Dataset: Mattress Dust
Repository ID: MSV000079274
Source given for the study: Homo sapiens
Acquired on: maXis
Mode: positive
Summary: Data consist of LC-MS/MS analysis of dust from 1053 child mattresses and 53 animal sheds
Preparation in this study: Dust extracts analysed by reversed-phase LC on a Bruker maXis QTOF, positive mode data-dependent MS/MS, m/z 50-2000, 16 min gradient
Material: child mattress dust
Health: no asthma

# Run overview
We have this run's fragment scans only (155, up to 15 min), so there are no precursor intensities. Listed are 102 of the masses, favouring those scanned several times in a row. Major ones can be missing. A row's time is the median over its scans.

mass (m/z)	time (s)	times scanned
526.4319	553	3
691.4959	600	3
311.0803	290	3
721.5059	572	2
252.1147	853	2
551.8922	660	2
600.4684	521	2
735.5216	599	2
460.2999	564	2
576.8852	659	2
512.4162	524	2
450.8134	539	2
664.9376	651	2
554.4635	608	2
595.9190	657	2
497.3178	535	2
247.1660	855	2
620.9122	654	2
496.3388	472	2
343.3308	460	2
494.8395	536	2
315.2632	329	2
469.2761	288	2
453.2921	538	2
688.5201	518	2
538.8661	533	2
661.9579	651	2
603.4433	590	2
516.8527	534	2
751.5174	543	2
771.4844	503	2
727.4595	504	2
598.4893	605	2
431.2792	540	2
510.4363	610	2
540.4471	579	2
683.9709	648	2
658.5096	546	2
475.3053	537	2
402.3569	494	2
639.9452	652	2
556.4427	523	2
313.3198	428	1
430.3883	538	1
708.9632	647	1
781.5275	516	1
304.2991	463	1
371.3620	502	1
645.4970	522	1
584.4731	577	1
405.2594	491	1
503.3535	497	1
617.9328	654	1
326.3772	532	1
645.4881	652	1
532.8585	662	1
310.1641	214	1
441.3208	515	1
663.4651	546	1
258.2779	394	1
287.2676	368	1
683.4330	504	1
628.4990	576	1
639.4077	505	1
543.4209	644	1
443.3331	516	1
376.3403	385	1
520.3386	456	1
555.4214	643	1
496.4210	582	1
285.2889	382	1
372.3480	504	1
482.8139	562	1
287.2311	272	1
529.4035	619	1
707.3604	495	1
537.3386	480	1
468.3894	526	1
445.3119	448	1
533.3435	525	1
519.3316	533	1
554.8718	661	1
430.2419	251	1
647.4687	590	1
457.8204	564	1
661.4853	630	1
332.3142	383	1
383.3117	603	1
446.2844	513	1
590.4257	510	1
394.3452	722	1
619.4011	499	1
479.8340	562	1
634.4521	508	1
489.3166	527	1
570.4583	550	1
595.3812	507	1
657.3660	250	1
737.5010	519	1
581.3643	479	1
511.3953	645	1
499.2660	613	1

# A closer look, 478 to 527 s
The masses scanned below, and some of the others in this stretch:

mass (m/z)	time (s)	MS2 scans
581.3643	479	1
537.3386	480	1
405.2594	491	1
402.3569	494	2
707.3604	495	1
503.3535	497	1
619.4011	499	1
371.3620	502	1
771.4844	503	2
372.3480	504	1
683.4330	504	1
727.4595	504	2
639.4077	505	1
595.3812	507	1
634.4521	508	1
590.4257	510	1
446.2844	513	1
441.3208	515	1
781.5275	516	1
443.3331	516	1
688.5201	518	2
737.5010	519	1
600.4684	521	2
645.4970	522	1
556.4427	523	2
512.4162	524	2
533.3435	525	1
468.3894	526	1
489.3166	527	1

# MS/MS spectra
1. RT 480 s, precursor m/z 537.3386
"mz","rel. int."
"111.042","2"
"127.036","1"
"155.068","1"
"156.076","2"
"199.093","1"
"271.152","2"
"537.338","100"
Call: Tentatively CC(C)(C)CC(C)(C)c1ccc(OCCOCCOCCOCCOCCOCCOCCO)cc1 (C28H50O8, [M+Na]+). Estimated probability 0.69.
Ranked candidates for C28H50O8 [M+Na]+: 69% CC(C)(C)CC(C)(C)c1ccc(OCCOCCOCCOCCOCCOCCOCCO)cc1; 31% something else
Peaks: 111.042 C4H8NaO2+; 127.036 C4H8NaO3+; 199.093 C8H16NaO4+; 537.338 C28H50NaO8+ (precursor)

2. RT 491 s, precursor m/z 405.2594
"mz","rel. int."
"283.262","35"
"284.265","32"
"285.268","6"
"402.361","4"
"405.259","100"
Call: Tentatively misoprostol, CCCCC(C)(O)CC=CC1C(O)CC(=O)C1CCCCCCC(=O)OC (C22H38O5, [M+Na]+).

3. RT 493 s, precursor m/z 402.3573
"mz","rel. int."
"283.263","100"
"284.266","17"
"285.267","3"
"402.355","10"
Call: [M]+ of C23H48NO4; probably 2-hexadecanoyloxyethyl-bis(2-hydroxyethyl)-methylazanium, CCCCCCCCCCCCCCCC(=O)OCC[N+](C)(CCO)CCO or a near isomer. Estimated probability 0.70.
Peaks: 283.263 C18H35O2+ (C5H13NO2 lost); 402.355 C23H48NO4+ (precursor)

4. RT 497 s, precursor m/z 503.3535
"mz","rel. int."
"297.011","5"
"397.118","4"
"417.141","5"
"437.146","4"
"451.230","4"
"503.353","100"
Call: Ion formula probably C25H52NaO8+. Another ion of the same compound would help confirm this.

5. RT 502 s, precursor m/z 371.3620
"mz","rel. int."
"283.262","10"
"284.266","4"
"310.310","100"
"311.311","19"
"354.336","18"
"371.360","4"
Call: C22H47N2O2+; most likely C22H46N2O2 as [M+H]+. No structure assigned. Estimated probability 0.99.
Peaks: 283.262 C18H35O2+ (C4H12N2 lost); 310.310 C20H40NO+ (C2H7NO lost); 354.336 C22H44NO2+ (NH3 lost); 371.360 C22H47N2O2+ (precursor)

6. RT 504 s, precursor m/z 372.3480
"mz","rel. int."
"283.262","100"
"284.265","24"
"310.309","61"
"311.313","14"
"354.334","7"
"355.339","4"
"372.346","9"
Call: C22H46NO3+; most likely C22H45NO3 as [M+H]+. No structure assigned. Estimated probability 0.82.
Ranked candidates for C22H46NO3 [M]+: 11% 2-hexadecanoyloxyethyl-(2-hydroxyethyl)-dimethylazanium, CCCCCCCCCCCCCCCC(=O)OCC[N+](C)(C)CCO; 89% something else
Peaks: 283.262 C18H35O2+ (C4H11NO lost); 310.309 C20H40NO+ (C2H6O2 lost); 354.334 C22H44NO2+ (H2O lost); 372.346 C22H46NO3+ (precursor)

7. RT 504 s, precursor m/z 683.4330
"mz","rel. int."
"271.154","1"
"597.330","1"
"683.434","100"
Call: Likely Dereplicator Identification - 26-deoxylaidlomycin, CCC(=O)OC(C(C)C(=O)O)C(C)C1OC2(CCC(C)(C3CCC(C)(C4OC(C5OC(C)(O)C(C)CC5C)CC4C)O3)O2)CC(O)C1C (C37H62O11, [M+H]+). This scan alone may not settle the call. Estimated probability 0.74.
Ranked candidates for C37H62O11 [M+H]+: 74% Dereplicator Identification - 26-deoxylaidlomycin, CCC(=O)OC(C(C)C(=O)O)C(C)C1OC2(CCC(C)(C3CCC(C)(C4OC(C5OC(C)(O)C(C)CC5C)CC4C)O3)O2)CC(O)C1C; 26% something else
Peaks: 271.154 C14H23O5+; 597.330 C31H49O11+ (C6H14 lost); 683.434 C37H63O11+ (precursor)

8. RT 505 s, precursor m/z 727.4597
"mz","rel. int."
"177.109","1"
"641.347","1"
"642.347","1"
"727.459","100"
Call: Ion formula probably C37H68NaO12+. Another ion of the same compound would help confirm this.

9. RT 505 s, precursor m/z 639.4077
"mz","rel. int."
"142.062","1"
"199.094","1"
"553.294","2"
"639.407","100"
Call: [M+Na]+ of C33H60O10; a weak lead is Nonoxynol-9, CCCCCCCCCc1ccc(OCCOCCOCCOCCOCCOCCOCCOCCOCCO)cc1 or something close to it. Estimated probability 0.52.
Ranked candidates for C33H60O10 [M+Na]+: 47% Nonoxynol-9, CCCCCCCCCc1ccc(OCCOCCOCCOCCOCCOCCOCCOCCOCCO)cc1; 53% something else
Peaks: 199.094 C8H16NaO4+; 553.294 C27H46NaO10+ (C6H14 lost); 639.407 C33H60NaO10+ (precursor)

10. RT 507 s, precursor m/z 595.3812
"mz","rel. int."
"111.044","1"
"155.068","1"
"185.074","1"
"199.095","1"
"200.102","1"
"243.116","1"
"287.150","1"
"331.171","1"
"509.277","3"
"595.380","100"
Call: [M+Na]+ of C31H56O9; a weak lead is CCCCCCCCCc1ccc(OCCOCCOCCOCCOCCOCCOCCOCCO)cc1 or something close to it. Estimated probability 0.52. Likely class: Benzene and substituted derivatives. Another ion of the same compound would help confirm this.
Peaks: 111.044 C6H7O2+; 155.068 C6H12NaO3+; 287.150 C14H23O6+; 331.171 C14H28NaO7+; 509.277 C25H42NaO9+ (C6H14 lost); 595.380 C31H56NaO9+ (precursor)

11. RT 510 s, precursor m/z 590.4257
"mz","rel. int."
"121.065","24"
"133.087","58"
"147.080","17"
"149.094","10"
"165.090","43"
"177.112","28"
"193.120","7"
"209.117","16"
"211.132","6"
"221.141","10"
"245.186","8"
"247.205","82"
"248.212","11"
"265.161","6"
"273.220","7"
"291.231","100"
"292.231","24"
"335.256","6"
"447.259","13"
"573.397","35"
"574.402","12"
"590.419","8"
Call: Appears at about the same time as scan 10, and together they fit one molecule, C31H56O9, as [M+Na]+ there and [M+NH4]+ here. [M+NH4]+ of C31H56O9; a weak lead is CCCCCCCCCc1ccc(OCCOCCOCCOCCOCCOCCOCCOCCO)cc1 or something close to it. Estimated probability 0.52. Likely class: Benzene and substituted derivatives.
Ranked candidates for C31H56O9 [M+NH4]+: 19% CCCCCCC(C)(C)c1ccc(OCCOCCOCCOCCOCCOCCOCCOCCO)cc1; 19% CCCCCCCCCc1ccc(OCCOCCOCCOCCOCCOCCOCCOCCO)cc1; 62% something else
Peaks: 121.065 C8H9O+; 147.080 C10H11O+; 165.090 C10H13O2+; 193.120 C12H17O2+; 209.117 C12H17O3+; 211.132 C12H19O3+; 247.205 C17H27O+; 265.161 C19H21O+; 273.220 C19H29O+; 291.231 C19H31O2+; 447.259 C22H39O9+ (C9H21N lost); 573.397 C31H57O9+ (NH3 lost); 590.419 C31H60NO9+ (precursor)

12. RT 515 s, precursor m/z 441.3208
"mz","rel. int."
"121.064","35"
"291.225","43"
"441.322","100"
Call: Ion formula probably C25H45O6+. This scan alone may not settle the call.

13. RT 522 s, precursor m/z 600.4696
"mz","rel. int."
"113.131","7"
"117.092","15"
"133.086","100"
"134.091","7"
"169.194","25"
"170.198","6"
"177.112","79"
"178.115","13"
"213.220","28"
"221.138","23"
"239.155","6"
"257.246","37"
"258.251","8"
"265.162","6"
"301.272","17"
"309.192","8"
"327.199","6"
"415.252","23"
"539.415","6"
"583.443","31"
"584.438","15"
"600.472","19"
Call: [M+NH4]+ of C30H62O10; a weak lead is Polidocanol, CCCCCCCCCCCCOCCOCCOCCOCCOCCOCCOCCOCCOCCO or something close to it. Estimated probability 0.58.
Peaks: 113.131 C8H17+; 117.092 C6H13O2+; 169.194 C12H25+; 213.220 C14H29O+; 221.138 C10H21O5+; 257.246 C16H33O2+; 265.162 C12H25O6+; 301.272 C18H37O3+; 309.192 C14H29O7+; 327.199 C14H31O8+; 415.252 C18H39O10+ (C12H27N lost); 539.415 C28H59O9+ (C2H7NO lost); 583.443 C30H63O10+ (NH3 lost); 584.438 C29H62NO10+ (CH4 lost); 600.472 C30H66NO10+ (precursor)

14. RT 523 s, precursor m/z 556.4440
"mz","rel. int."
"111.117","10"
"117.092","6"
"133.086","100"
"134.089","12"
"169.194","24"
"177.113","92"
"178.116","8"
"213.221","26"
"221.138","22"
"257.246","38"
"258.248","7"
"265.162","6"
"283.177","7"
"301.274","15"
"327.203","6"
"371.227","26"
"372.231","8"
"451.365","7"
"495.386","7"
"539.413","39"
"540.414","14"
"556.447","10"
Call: [M+NH4]+ of C28H58O9; a weak lead is Octaethylene glycol monododecyl ether, CCCCCCCCCCCCOCCOCCOCCOCCOCCOCCOCCOCCO or something close to it. Estimated probability 0.60.
Peaks: 111.117 C8H15+; 117.092 C6H13O2+; 169.194 C12H25+; 213.221 C14H29O+; 221.138 C10H21O5+; 257.246 C16H33O2+; 265.162 C12H25O6+; 301.274 C18H37O3+; 327.203 C14H31O8+; 371.227 C16H35O9+ (C12H27N lost); 451.365 C24H51O7+ (C4H11NO2 lost); 495.386 C26H55O8+ (C2H7NO lost); 539.413 C28H59O9+ (NH3 lost); 540.414 C27H58NO9+ (CH4 lost); 556.447 C28H62NO9+ (precursor)

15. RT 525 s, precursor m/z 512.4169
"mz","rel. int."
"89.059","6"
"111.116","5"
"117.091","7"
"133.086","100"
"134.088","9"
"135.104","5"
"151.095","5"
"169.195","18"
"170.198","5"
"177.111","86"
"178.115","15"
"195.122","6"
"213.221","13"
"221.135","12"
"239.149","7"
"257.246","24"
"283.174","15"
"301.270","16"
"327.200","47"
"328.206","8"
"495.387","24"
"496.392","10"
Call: [M+NH4]+ of C26H54O8; a weak lead is Dodecylheptaglycol, CCCCCCCCCCCCOCCOCCOCCOCCOCCOCCOCCO or something close to it. Estimated probability 0.64. Likely class: Organooxygen compounds.
Peaks: 89.059 C4H9O2+; 111.116 C8H15+; 117.091 C6H13O2+; 151.095 C6H15O4+; 169.195 C12H25+; 195.122 C8H19O5+; 213.221 C14H29O+; 239.149 C10H23O6+; 257.246 C16H33O2+; 283.174 C12H27O7+; 327.200 C14H31O8+ (C12H27N lost); 495.387 C26H55O8+ (NH3 lost)

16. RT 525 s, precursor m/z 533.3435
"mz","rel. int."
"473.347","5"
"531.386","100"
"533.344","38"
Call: Elutes with scan 15, and the two masses fit one molecule, C26H54O8, as [M+NH4]+ there and [M+K]+ here. The ion is then C26H54KO8+.

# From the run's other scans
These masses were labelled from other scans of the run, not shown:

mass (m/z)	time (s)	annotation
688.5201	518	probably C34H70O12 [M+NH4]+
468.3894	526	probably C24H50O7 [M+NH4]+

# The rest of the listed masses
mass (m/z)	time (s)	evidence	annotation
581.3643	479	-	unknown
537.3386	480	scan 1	tentatively CC(C)(C)CC(C)(C)c1ccc(OCCOCCOCCOCCOCCOCCOCCO)cc1, C28H50O8 [M+Na]+, usually a lab contaminant
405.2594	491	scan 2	tentatively misoprostol, C22H38O5 [M+Na]+
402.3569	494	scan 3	likely 2-hexadecanoyloxyethyl-bis(2-hydroxyethyl)-methylazanium or an isomer, C23H48NO4 [M]+, usually a lab contaminant
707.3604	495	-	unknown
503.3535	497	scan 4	tentatively C25H52NaO8+
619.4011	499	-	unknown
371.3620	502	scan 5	probably C22H46N2O2 [M+H]+
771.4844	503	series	probably an ethoxylated polymer, in a series 44.026 Da apart in neutral mass
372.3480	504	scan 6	probably C22H45NO3 [M+H]+
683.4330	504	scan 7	likely Dereplicator Identification - 26-deoxylaidlomycin, C37H62O11 [M+H]+, though it lies in a PEG-type series
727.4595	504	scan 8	tentatively C37H68NaO12+, in a PEG-type series, so probably a contaminant
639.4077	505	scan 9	tentatively Nonoxynol-9 or an isomer, C33H60O10 [M+Na]+, usually a lab contaminant
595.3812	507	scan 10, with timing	probably [M+Na]+ of the molecule that gives 590.4257 (tentatively CCCCCCCCCc1ccc(OCCOCCOCCOCCOCCOCCOCCOCCO)cc1 or an isomer), usually a lab contaminant
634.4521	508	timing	probably [M+NH4]+ of the molecule that gives 639.4077 (tentatively Nonoxynol-9 or an isomer), usually a lab contaminant
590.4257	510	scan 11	tentatively CCCCCCCCCc1ccc(OCCOCCOCCOCCOCCOCCOCCOCCO)cc1 or an isomer, C31H56O9 [M+NH4]+, usually a lab contaminant
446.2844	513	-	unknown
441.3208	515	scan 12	tentatively C25H45O6+
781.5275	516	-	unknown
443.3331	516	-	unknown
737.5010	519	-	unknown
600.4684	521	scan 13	tentatively Polidocanol or an isomer, C30H62O10 [M+NH4]+, usually a lab contaminant
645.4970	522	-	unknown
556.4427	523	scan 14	tentatively Octaethylene glycol monododecyl ether or an isomer, C28H58O9 [M+NH4]+, usually a lab contaminant
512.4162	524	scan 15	tentatively Dodecylheptaglycol or an isomer, C26H54O8 [M+NH4]+, usually a lab contaminant
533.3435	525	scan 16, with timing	probably [M+K]+ of the molecule that gives 512.4162 (tentatively Dodecylheptaglycol or an isomer), usually a lab contaminant
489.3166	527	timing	probably [M+K]+ of the molecule that gives 468.3894 (C24H50O7)

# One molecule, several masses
- At 505 s, 2 masses probably come from one molecule, tentatively Nonoxynol-9 or an isomer (C33H60O10), usually a lab contaminant: 639.4077 [M+Na]+ and 634.4521 [M+NH4]+.
- At 510 s, 2 masses probably come from one molecule, tentatively CCCCCCCCCc1ccc(OCCOCCOCCOCCOCCOCCOCCOCCO)cc1 or an isomer (C31H56O9), usually a lab contaminant: 590.4257 [M+NH4]+ and 595.3812 [M+Na]+.
- At 524 s, 2 masses probably come from one molecule, tentatively Dodecylheptaglycol or an isomer (C26H54O8), usually a lab contaminant: 512.4162 [M+NH4]+ and 533.3435 [M+K]+.
- At 526 s, 2 masses probably come from one molecule, C24H50O7: 468.3894 [M+NH4]+ and 489.3166 [M+K]+.